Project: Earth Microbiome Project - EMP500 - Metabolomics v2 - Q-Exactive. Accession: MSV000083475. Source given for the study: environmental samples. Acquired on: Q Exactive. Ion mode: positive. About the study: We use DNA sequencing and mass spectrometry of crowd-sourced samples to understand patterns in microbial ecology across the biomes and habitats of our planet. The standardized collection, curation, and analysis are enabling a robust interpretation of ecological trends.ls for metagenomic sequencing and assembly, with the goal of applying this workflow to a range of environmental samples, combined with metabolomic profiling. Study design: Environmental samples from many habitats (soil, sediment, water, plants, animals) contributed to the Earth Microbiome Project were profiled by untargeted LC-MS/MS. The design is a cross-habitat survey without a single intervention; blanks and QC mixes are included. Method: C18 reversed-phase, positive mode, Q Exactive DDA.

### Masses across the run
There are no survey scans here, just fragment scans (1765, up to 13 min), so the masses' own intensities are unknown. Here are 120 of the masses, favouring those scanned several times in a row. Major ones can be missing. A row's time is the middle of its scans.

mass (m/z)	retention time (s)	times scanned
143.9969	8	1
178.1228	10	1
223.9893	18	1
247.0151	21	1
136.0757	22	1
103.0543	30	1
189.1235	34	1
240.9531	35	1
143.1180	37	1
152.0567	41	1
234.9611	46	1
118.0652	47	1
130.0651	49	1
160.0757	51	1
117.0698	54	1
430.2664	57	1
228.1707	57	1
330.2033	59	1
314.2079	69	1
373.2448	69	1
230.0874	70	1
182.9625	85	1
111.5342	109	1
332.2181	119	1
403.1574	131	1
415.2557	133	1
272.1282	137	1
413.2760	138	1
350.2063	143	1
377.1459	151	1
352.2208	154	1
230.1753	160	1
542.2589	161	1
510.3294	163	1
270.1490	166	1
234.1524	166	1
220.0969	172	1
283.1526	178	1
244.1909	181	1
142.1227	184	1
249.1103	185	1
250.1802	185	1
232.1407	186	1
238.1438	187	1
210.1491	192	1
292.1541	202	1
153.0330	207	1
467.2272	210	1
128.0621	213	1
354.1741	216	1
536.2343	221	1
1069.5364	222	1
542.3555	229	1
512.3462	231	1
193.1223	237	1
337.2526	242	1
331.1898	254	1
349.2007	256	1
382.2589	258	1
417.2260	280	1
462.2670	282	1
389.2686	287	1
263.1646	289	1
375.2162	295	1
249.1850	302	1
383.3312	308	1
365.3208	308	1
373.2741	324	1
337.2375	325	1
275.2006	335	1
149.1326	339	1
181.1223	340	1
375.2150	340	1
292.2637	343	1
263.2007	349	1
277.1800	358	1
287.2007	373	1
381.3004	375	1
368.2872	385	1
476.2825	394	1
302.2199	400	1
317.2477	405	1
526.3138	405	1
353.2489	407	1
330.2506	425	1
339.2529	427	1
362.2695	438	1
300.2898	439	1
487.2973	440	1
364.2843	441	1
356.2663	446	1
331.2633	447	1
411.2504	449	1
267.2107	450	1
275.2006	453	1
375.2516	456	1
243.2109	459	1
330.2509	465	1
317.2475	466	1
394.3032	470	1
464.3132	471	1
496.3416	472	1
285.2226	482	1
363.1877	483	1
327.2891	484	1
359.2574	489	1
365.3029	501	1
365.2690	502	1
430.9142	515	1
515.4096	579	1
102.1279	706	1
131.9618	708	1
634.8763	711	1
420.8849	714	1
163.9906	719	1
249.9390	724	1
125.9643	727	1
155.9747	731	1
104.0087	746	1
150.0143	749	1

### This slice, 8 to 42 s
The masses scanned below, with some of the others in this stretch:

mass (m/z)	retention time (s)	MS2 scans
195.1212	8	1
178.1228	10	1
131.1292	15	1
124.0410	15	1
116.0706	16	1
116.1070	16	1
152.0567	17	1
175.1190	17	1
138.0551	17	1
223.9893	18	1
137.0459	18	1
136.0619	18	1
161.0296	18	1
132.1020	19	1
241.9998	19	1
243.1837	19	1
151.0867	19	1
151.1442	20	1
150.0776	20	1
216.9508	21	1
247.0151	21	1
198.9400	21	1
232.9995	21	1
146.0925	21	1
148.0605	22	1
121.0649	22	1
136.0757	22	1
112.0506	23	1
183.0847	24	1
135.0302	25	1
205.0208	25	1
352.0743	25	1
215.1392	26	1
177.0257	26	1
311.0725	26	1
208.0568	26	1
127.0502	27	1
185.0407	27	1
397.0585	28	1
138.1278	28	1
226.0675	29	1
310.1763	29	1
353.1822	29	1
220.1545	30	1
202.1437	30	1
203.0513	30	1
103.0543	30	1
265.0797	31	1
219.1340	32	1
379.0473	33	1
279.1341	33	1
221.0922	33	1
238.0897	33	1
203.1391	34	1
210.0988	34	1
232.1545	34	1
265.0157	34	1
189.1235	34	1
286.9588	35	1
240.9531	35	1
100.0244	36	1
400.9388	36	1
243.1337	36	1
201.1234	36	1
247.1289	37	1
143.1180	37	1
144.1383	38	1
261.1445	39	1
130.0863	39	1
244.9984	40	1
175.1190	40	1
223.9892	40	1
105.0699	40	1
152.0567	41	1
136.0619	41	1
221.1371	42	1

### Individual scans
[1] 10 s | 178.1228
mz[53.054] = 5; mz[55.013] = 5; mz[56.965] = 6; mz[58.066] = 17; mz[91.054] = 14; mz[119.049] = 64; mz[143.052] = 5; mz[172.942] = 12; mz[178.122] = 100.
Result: The ion is C11H16NO+.
Structure candidates for C11H16NO [M]+, most likely first:
- (3-formylphenyl)methyl-trimethylazanium, C[N+](C)(C)Cc1cccc(C=O)c1 0.34
- (2-formylphenyl)methyl-trimethylazanium, C[N+](C)(C)Cc1ccccc1C=O 0.27
- trimethyl(phenacyl)azanium, C[N+](C)(C)CC(=O)c1ccccc1 0.16
- (4-formylphenyl)methyl-trimethylazanium, C[N+](C)(C)Cc1ccc(C=O)cc1 0.04
- something else 0.19
Peak formulas, by exact mass:
- m/z 58.066 C3H8N+ (C8H8O lost)
- m/z 91.054 C7H7+ (C4H9NO lost)
- m/z 119.049 C8H7O+ (C3H9N lost)
- m/z 178.122 precursor

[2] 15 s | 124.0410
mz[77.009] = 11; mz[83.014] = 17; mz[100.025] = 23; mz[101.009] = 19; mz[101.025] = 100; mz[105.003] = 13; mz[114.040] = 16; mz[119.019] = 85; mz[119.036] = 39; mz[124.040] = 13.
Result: Unassigned.

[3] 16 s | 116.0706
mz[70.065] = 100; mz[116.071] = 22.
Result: The ion is C5H10NO2+. Likely class: Carboxylic acids and derivatives. May be an in-source fragment.
Peak formulas, by exact mass:
- m/z 70.065 C4H8N+ (CH2O2 lost)
- m/z 116.071 precursor

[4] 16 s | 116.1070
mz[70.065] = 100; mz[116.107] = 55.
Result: The ion is C6H14NO+.
Peak formulas, by exact mass:
- m/z 70.065 C4H8N+ (C2H6O lost)
- m/z 116.107 precursor

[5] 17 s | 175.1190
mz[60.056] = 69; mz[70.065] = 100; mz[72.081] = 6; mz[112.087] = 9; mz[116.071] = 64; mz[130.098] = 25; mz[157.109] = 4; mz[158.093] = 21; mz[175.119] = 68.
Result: C6H14N4O2, seen as [M+H]+. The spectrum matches Arginine, NC(=N)NCCCC(N)C(=O)O (MSI level 2).
Peak formulas, by exact mass:
- m/z 70.065 C4H8N+ (C2H7N3O2 lost)
- m/z 72.081 C4H10N+ (C2H5N3O2 lost)
- m/z 112.087 C5H10N3+ (CH5NO2 lost)
- m/z 116.071 C5H10NO2+ (piece *CCCC(N)C(=O)O)
- m/z 130.098 C5H12N3O+ (CH3NO lost)
- m/z 157.109 C6H13N4O+ (H2O lost)
- m/z 158.093 C6H12N3O2+ (NH3 lost)
- m/z 175.119 precursor

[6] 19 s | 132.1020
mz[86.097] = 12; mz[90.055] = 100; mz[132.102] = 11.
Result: C6H14NO2+; most likely C6H13NO2 as [M+H]+. No structure assigned. Likely class: Carboxylic acids and derivatives.
Structure candidates for C6H13NO2 [M+H]+, most likely first:
- 2-(propan-2-ylamino)propanoic acid, CC(C)NC(C)C(=O)O 0.06
- Leucine, CC(C)CC(N)C(=O)O 0.05
- something else 0.89
Peak formulas, by exact mass:
- m/z 86.097 C5H12N+ (CH2O2 lost)
- m/z 90.055 C3H8NO2+ (C3H6 lost)
- m/z 132.102 precursor

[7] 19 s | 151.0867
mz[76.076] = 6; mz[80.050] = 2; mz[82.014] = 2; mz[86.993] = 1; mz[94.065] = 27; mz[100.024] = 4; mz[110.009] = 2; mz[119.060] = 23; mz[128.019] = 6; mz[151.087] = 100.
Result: The ion is C8H11N2O+.
Peak formulas, by exact mass:
- m/z 80.050 C5H6N+ (C3H5NO lost)
- m/z 94.065 C6H8N+ (C2H3NO lost)
- m/z 119.060 C7H7N2+ (CH4O lost)
- m/z 151.087 precursor

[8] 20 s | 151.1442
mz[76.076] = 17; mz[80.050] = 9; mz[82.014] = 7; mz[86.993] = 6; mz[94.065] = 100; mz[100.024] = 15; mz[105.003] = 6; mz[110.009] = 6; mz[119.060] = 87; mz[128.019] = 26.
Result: The ion is C6H19N2O2+. A better scan would help confirm this.

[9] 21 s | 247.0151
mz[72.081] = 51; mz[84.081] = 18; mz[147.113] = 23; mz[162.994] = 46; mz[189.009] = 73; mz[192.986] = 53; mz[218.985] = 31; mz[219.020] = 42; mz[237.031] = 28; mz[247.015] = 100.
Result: Probably not a sample metabolite as such: calcium adduct ion, CaC10H9NO4+.

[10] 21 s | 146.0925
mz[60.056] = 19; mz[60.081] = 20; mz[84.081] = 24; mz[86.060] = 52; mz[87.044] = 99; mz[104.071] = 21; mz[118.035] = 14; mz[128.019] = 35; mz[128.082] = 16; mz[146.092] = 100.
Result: C5H12N3O2+; most likely C5H11N3O2 as [M+H]+. No structure assigned.
Structure candidates for C5H11N3O2 [M+H]+, most likely first:
- 4-guanidinobutanoic acid, NC(N)=NCCCC(=O)O 0.28
- 4-(hydrazinylmethylideneamino)butanoic acid, NN=CNCCCC(=O)O 0.17
- something else 0.55
Peak formulas, by exact mass:
- m/z 60.081 C3H10N+ (C2H2N2O2 lost)
- m/z 86.060 C4H8NO+ (CH4N2O lost)
- m/z 87.044 C4H7O2+ (CH5N3 lost)
- m/z 104.071 C4H10NO2+ (CH2N2 lost)
- m/z 128.082 C5H10N3O+ (H2O lost)
- m/z 146.092 precursor

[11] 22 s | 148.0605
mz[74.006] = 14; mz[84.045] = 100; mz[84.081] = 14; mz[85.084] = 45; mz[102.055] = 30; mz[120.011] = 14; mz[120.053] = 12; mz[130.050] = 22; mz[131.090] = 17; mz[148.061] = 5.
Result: Best structure, with high confidence: glutamic acid, NC(CCC(=O)O)C(=O)O (C5H9NO4, [M+H]+). Likely class: Carboxylic acids and derivatives.
Structure candidates for C5H9NO4 [M+H]+, most likely first:
- glutamic acid, NC(CCC(=O)O)C(=O)O 0.95
- something else 0.05
Peak formulas, by exact mass:
- m/z 84.045 C4H6NO+ (CH2O2 + H2O lost)
- m/z 102.055 C4H8NO2+ (CH2O2 lost)
- m/z 130.050 C5H8NO3+ (H2O lost)
- m/z 148.061 precursor

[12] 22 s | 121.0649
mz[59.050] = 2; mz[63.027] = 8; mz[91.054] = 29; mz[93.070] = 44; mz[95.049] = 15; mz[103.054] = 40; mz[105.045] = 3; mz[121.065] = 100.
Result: The ion is C8H9O+.
Peak formulas, by exact mass:
- m/z 91.054 C7H7+ (CH2O lost)
- m/z 93.070 C7H9+ (CO lost)
- m/z 95.049 C6H7O+ (C2H2 lost)
- m/z 103.054 C8H7+ (H2O lost)
- m/z 121.065 precursor

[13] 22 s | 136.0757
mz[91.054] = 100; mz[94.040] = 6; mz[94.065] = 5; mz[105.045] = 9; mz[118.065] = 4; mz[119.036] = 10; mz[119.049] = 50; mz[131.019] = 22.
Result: The ion is C8H10NO+.
Peak formulas, by exact mass:
- m/z 91.054 C7H7+ (CH3NO lost)
- m/z 94.065 C6H8N+ (C2H2O lost)
- m/z 118.065 C8H8N+ (H2O lost)
- m/z 119.049 C8H7O+ (NH3 lost)

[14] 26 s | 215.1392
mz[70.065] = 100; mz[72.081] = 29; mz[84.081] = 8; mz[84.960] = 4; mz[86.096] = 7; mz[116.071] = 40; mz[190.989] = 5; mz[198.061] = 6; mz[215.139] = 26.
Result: C10H19N2O3+; most likely C10H18N2O3 as [M+H]+. No structure assigned.
Peak formulas, by exact mass:
- m/z 70.065 C4H8N+ (C6H11NO3 lost)
- m/z 72.081 C4H10N+ (C6H9NO3 lost)
- m/z 84.081 C5H10N+ (C5H9NO3 lost)
- m/z 86.096 C5H12N+ (C5H7NO3 lost)
- m/z 116.071 C5H10NO2+ (C5H9NO lost)
- m/z 215.139 precursor

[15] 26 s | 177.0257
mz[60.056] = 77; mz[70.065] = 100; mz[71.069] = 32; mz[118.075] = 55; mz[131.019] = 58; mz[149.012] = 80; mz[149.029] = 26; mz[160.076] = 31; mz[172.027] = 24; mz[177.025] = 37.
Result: No annotation.

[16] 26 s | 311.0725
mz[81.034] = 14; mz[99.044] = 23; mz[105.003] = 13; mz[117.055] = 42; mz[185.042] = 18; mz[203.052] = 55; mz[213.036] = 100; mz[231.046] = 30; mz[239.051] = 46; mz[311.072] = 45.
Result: Best formula C9H14N2O10 as [M+H]+; not identified further.
Peak formulas, by exact mass:
- m/z 81.034 C5H5O+
- m/z 99.044 C5H7O2+
- m/z 117.055 C5H9O3+ (C4H6N2O7 lost)
- m/z 203.052 C3H11N2O8+ (C6H4O2 lost)
- m/z 213.036 C4H9N2O8+ (C5H6O2 lost)
- m/z 231.046 C4H11N2O9+ (C5H4O lost)
- m/z 239.051 C6H11N2O8+ (C3H4O2 lost)
- m/z 311.072 precursor

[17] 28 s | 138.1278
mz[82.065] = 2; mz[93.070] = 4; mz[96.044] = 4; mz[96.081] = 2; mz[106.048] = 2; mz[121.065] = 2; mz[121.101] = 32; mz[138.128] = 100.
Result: The ion is C9H16N+.
Peak formulas, by exact mass:
- m/z 82.065 C5H8N+ (C4H8 lost)
- m/z 93.070 C7H9+ (C2H7N lost)
- m/z 96.081 C6H10N+ (C3H6 lost)
- m/z 121.101 C9H13+ (NH3 lost)
- m/z 138.128 precursor

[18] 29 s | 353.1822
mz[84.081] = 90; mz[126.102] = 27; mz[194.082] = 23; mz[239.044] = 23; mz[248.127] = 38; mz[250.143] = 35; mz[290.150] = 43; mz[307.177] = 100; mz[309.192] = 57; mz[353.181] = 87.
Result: Tentative composition C16H25N4O5+.
Structure candidates for C16H24N4O5 [M+H]+, most likely first:
- N=C(N)NCCCCC(NC(Cc1ccc(O)cc1)C(=O)O)C(=O)O 0.45
- something else 0.55
Peak formulas, by exact mass:
- m/z 84.081 C5H10N+
- m/z 126.102 C6H12N3+
- m/z 194.082 C10H12NO3+ (C6H13N3O2 lost)
- m/z 248.127 C14H18NO3+ (C2H7N3O2 lost)
- m/z 250.143 C14H20NO3+ (C2H5N3O2 lost)
- m/z 290.150 C15H20N3O3+ (CH5NO2 lost)
- m/z 307.177 C15H23N4O3+ (CH2O2 lost)
- m/z 309.192 C15H25N4O3+ (CO2 lost)
- m/z 353.181 precursor

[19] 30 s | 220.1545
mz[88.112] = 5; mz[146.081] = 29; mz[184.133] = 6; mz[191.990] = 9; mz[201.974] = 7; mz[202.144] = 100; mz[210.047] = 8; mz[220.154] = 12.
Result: C10H22NO4+; most likely C10H21NO4 as [M+H]+. No structure assigned.
Peak formulas, by exact mass:
- m/z 88.112 C5H14N+ (C5H8O4 lost)
- m/z 146.081 C6H12NO3+ (C4H10O lost)
- m/z 184.133 C10H18NO2+ (2 H2O lost)
- m/z 202.144 C10H20NO3+ (H2O lost)
- m/z 220.154 precursor

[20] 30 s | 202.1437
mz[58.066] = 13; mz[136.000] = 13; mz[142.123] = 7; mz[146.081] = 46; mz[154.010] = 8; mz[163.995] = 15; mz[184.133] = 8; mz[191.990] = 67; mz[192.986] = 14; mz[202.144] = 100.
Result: The ion is C10H20NO3+. A better scan would help confirm this.

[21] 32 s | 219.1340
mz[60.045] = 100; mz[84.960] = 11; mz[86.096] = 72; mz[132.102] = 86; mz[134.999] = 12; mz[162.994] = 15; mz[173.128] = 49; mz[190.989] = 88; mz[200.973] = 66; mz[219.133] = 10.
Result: C9H19N2O4+; most likely C9H18N2O4 as [M+H]+. No structure assigned. Likely class: Carboxylic acids and derivatives.
Structure candidates for C9H18N2O4 [M+H]+, most likely first:
- Serylleucine, CC(C)CC(NC(=O)C(N)CO)C(=O)O 0.12
- Ser-Ile, CCC(C)C(NC(=O)C(N)CO)C(=O)O 0.09
- something else 0.79
Peak formulas, by exact mass:
- m/z 60.045 C2H6NO+ (C7H13NO3 lost)
- m/z 86.096 C5H12N+ (C4H7NO4 lost)
- m/z 132.102 C6H14NO2+ (C3H5NO2 lost)
- m/z 173.128 C8H17N2O2+ (CH2O2 lost)
- m/z 219.133 precursor

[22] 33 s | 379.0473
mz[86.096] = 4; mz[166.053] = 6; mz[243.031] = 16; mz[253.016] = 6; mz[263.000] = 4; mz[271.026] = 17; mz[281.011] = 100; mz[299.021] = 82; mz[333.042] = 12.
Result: Precursor loses CH2O2 to 333.042.

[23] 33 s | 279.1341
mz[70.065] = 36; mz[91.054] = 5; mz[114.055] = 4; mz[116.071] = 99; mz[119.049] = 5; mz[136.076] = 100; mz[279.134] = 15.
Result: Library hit: tyrosyl-proline; C14H18N2O4; [M+H]+; NC(Cc1ccc(O)cc1)C(=O)N1CCCC1C(=O)O. Compound class: Organic acids and derivatives / Carboxylic acids and derivatives.
Peak formulas, by exact mass:
- m/z 70.065 C4H8N+ pyrrolinium (proline/pyrrolidine immonium)
- m/z 91.054 C7H7+ benzyl/tropylium
- m/z 114.055 C5H8NO2+ (piece *N1CCCC1C(=O)O)
- m/z 116.071 C5H10NO2+ (piece *N1CCCC1C(=O)O)
- m/z 119.049 C8H7O+ (C6H12N2O3 lost)
- m/z 136.076 C8H10NO+ tyrosine immonium
- m/z 279.134 precursor

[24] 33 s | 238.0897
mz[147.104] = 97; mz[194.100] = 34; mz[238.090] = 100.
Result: Level 4: C12H15NO2S | [M+H]+.
Peak formulas, by exact mass:
- m/z 147.104 C10H13N+•
- m/z 194.100 C11H16NS+ (CO2 lost)
- m/z 238.090 precursor

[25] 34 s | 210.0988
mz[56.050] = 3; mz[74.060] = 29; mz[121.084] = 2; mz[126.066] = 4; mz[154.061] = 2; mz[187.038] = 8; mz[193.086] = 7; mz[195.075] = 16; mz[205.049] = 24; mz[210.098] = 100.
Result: Tentative composition C8H12N5O2+. The call may need more than this one scan.
Structure candidates for C8H11N5O2 [M+H]+, most likely first:
- 8-hydroxy-6-imino-1,3,9-trimethylpurin-2-one, Cn1c(=N)c2nc(O)n(C)c2n(C)c1=O 0.05
- 2-amino-6-methoxy-7,9-dimethylpurin-8-one, COc1nc(N)nc2c1n(C)c(=O)n2C 0.04
- 8-Aminocaffeine, Cn1c(=O)c2c(nc(N)n2C)n(C)c1=O 0.03
- something else 0.88
Peak formulas, by exact mass:
- m/z 56.050 C3H6N+ (C5H6N4O2 lost)
- m/z 74.060 C3H8NO+ (C5H4N4O lost)
- m/z 126.066 C5H8N3O+ (C3H4N2O lost)
- m/z 154.061 C6H8N3O2+ (C2H4N2 lost)
- m/z 195.075 C7H9N5O2+•
- m/z 210.098 precursor

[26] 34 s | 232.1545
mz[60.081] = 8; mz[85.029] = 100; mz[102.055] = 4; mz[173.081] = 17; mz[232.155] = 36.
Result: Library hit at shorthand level: CAR 4:0 | C11H22NO4 | [M]+.
Peak formulas, by exact mass:
- m/z 60.081 C3H10N+ (C8H12O4 lost)
- m/z 85.029 C4H5O2+ (C7H17NO2 lost)
- m/z 173.081 C8H13O4+ (C3H9N lost)
- m/z 232.155 precursor

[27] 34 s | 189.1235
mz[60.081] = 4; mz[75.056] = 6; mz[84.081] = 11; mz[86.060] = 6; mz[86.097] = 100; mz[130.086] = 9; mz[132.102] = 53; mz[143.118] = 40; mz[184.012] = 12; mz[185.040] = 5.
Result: C8H17N2O3+; most likely C8H16N2O3 as [M+H]+. No structure assigned. Likely class: Carboxylic acids and derivatives.
Structure candidates for C8H16N2O3 [M+H]+, most likely first:
- Gly-Ile, CCC(C)C(NC(=O)CN)C(=O)O 0.15
- Gly-Leu, CC(C)CC(NC(=O)CN)C(=O)O 0.12
- something else 0.73
Peak formulas, by exact mass:
- m/z 60.081 C3H10N+ (C5H7NO3 lost)
- m/z 75.056 C2H7N2O+ (C6H10O2 lost)
- m/z 84.081 C5H10N+ (C3H7NO3 lost)
- m/z 86.060 C4H8NO+ (C4H9NO2 lost)
- m/z 86.097 C5H12N+ (C3H5NO3 lost)
- m/z 130.086 C6H12NO2+ (C2H5NO lost)
- m/z 132.102 C6H14NO2+ (C2H3NO lost)
- m/z 143.118 C7H15N2O+ (CH2O2 lost)

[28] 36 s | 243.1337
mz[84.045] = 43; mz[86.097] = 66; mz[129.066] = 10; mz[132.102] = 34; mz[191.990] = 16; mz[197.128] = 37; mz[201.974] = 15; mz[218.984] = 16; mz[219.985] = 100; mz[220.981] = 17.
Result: C11H19N2O4+; most likely C11H18N2O4 as [M+H]+. No structure assigned. Likely class: Carboxylic acids and derivatives.
Structure candidates for C11H18N2O4 [M+H]+, most likely first:
- Pyroglutamylleucine, CC(C)CC(NC(=O)C1CCC(=O)N1)C(=O)O 0.14
- PyroglutamylIsoleucine, CCC(C)C(NC(=O)C1CCC(=O)N1)C(=O)O 0.05
- something else 0.81
Peak formulas, by exact mass:
- m/z 84.045 C4H6NO+ (C7H13NO3 lost)
- m/z 86.097 C5H12N+ (C6H7NO4 lost)
- m/z 129.066 C5H9N2O2+ (C6H10O2 lost)
- m/z 132.102 C6H14NO2+ (C5H5NO2 lost)
- m/z 197.128 C10H17N2O2+ (CH2O2 lost)

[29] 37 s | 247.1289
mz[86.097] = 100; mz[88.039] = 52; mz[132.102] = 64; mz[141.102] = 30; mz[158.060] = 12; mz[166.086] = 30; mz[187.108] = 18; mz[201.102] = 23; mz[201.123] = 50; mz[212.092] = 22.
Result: C10H18N2O5, [M+H]+: aspartylleucine or an isomer (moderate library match). CC(C)CC(NC(=O)C(N)CC(=O)O)C(=O)O.
Peak formulas, by exact mass:
- m/z 86.097 C5H12N+ (C5H7NO5 lost)
- m/z 88.039 C3H6NO2+ (C7H13NO3 lost)
- m/z 132.102 C6H14NO2+ (C4H5NO3 lost)
- m/z 141.102 C7H13N2O+ (C3H6O4 lost)
- m/z 166.086 C9H12NO2+
- m/z 187.108 C8H15N2O3+ (C2H4O2 lost)
- m/z 201.123 C9H17N2O3+ (CH2O2 lost)
- m/z 212.092 C10H14NO4+ (H2O + NH3 lost)

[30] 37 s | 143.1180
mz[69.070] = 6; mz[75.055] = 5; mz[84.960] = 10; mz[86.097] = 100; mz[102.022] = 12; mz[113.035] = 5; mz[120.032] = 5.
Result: The ion is C7H15N2O+.
Peak formulas, by exact mass:
- m/z 69.070 C5H9+ (C2H6N2O lost)
- m/z 75.055 C2H7N2O+ (C5H8 lost)
- m/z 86.097 C5H12N+ (C2H3NO lost)

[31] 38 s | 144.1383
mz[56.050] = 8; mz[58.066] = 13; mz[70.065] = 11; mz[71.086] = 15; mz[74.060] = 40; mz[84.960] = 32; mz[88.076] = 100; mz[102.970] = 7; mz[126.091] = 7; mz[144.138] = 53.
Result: C8H18NO+; most likely C8H17NO as [M+H]+. No structure assigned.
Peak formulas, by exact mass:
- m/z 56.050 C3H6N+ (C5H12O lost)
- m/z 58.066 C3H8N+ (C5H10O lost)
- m/z 70.065 C4H8N+ (C4H10O lost)
- m/z 71.086 C5H11+ (C3H7NO lost)
- m/z 74.060 C3H8NO+ (C5H10 lost)
- m/z 88.076 C4H10NO+ (C4H8 lost)
- m/z 144.138 precursor

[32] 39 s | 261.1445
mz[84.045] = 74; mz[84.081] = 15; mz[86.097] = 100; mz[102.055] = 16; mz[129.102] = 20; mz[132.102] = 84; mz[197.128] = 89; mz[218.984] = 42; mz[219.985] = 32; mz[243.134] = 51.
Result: C11H21N2O5+; most likely C11H20N2O5 as [M+H]+. No structure assigned. Likely class: Carboxylic acids and derivatives.
Structure candidates for C11H20N2O5 [M+H]+, most likely first:
- Glu-Leu, CC(C)CC(NC(=O)C(N)CCC(=O)O)C(=O)O 0.50
- glutamylisoleucine, CCC(C)C(NC(=O)C(N)CCC(=O)O)C(=O)O 0.04
- something else 0.46
Peak formulas, by exact mass:
- m/z 84.045 C4H6NO+ (C7H15NO4 lost)
- m/z 84.081 C5H10N+ (C6H11NO5 lost)
- m/z 86.097 C5H12N+ (C6H9NO5 lost)
- m/z 102.055 C4H8NO2+ (C7H13NO3 lost)
- m/z 129.102 C6H13N2O+ (C5H8O4 lost)
- m/z 132.102 C6H14NO2+ (C5H7NO3 lost)
- m/z 197.128 C10H17N2O2+ (CH2O2 + H2O lost)
- m/z 243.134 C11H19N2O4+ (H2O lost)

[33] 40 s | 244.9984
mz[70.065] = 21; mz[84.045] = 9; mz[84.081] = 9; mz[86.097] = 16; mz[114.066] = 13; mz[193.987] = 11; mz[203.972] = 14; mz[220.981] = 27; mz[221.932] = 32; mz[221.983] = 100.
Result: Reads as inorganic or metal-containing ion.

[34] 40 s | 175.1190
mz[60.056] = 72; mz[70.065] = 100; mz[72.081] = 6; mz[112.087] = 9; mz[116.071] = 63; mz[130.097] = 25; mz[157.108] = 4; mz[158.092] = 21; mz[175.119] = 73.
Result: Arginine, C6H14N4O2, [M+H]+, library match (level 2). SMILES N=C(N)NCCCC(N)C(=O)O. (Organic acids and derivatives / Carboxylic acids and derivatives).
Peak formulas, by exact mass:
- m/z 70.065 C4H8N+ (C2H7N3O2 lost)
- m/z 72.081 C4H10N+ (C2H5N3O2 lost)
- m/z 112.087 C5H10N3+ (CH5NO2 lost)
- m/z 116.071 C5H10NO2+ (piece *CCCC(N)C(=O)O)
- m/z 130.097 C5H12N3O+ (CH3NO lost)
- m/z 157.108 C6H13N4O+ (H2O lost)
- m/z 158.092 C6H12N3O2+ (NH3 lost)
- m/z 175.119 precursor

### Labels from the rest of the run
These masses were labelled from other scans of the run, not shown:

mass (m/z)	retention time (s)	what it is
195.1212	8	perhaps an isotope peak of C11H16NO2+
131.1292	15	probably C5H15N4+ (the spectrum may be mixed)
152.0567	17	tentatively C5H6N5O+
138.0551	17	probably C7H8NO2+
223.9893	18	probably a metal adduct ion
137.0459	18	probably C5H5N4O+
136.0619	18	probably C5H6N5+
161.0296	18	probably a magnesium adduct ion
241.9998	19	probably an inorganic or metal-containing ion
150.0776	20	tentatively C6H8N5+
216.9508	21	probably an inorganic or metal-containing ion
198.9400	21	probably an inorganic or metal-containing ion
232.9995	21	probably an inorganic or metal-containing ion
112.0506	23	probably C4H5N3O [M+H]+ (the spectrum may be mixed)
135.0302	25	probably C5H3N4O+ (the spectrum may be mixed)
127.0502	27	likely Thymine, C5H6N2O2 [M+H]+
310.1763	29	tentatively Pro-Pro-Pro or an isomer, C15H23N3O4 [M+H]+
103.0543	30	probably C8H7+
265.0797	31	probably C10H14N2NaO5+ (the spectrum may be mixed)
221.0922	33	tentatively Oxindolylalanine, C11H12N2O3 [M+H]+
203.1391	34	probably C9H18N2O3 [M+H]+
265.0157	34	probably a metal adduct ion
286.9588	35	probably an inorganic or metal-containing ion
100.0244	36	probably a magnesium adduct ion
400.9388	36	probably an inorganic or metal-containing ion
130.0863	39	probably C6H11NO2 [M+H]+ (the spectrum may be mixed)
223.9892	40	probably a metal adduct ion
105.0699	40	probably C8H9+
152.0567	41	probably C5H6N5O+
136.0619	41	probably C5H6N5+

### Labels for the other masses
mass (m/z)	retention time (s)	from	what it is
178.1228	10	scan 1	C11H16NO+
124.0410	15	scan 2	unlabelled
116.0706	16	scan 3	C5H10NO2+
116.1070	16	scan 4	C6H14NO+
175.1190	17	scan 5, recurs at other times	putatively Arginine, C6H14N4O2 [M+H]+ (perhaps background, or a peak's tail)
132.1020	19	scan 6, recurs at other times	probably C6H13NO2 [M+H]+ (perhaps background, or a peak's tail)
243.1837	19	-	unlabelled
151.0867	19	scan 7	C8H11N2O+
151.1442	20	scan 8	probably C6H19N2O2+
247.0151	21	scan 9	probably a calcium adduct ion
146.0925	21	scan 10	probably C5H11N3O2 [M+H]+
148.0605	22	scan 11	glutamic acid, C5H9NO4 [M+H]+
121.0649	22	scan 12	C8H9O+
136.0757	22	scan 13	C8H10NO+
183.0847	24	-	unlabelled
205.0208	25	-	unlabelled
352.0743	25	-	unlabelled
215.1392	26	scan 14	probably C10H18N2O3 [M+H]+
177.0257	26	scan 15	unlabelled
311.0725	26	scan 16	probably C9H14N2O10 [M+H]+
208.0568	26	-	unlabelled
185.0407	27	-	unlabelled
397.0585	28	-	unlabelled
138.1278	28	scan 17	C9H16N+
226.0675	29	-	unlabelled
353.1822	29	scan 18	tentatively C16H25N4O5+
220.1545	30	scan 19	probably C10H21NO4 [M+H]+
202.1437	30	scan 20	probably C10H20NO3+
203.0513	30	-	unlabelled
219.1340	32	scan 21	probably C9H18N2O4 [M+H]+
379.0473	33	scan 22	unlabelled
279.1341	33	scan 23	putatively tyrosyl-proline, C14H18N2O4 [M+H]+
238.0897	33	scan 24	probably C12H15NO2S [M+H]+
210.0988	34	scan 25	tentatively C8H12N5O2+
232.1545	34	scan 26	putatively CAR 4:0, C11H22NO4 [M]+
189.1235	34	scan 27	probably C8H16N2O3 [M+H]+
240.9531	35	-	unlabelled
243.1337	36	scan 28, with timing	probably [M+H-H2O]+ of the molecule that gives 261.1445 (C11H20N2O5)
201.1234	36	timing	probably [M+H-H2O]+ of the molecule that gives 219.1340 (C9H18N2O4)
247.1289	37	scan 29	tentatively aspartylleucine or an isomer, C10H18N2O5 [M+H]+
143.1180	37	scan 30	C7H15N2O+
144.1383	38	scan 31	probably C8H17NO [M+H]+
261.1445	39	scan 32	probably C11H20N2O5 [M+H]+
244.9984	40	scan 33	probably an inorganic or metal-containing ion
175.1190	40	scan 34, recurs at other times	putatively Arginine, C6H14N4O2 [M+H]+ (perhaps background, or a peak's tail)
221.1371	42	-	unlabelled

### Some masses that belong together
- At 32 s, 2 masses probably come from one molecule, C9H18N2O4: 219.1340 [M+H]+ and 201.1234 [M+H-H2O]+.
- At 39 s, 2 masses probably come from one molecule, C11H20N2O5: 261.1445 [M+H]+ and 243.1337 [M+H-H2O]+.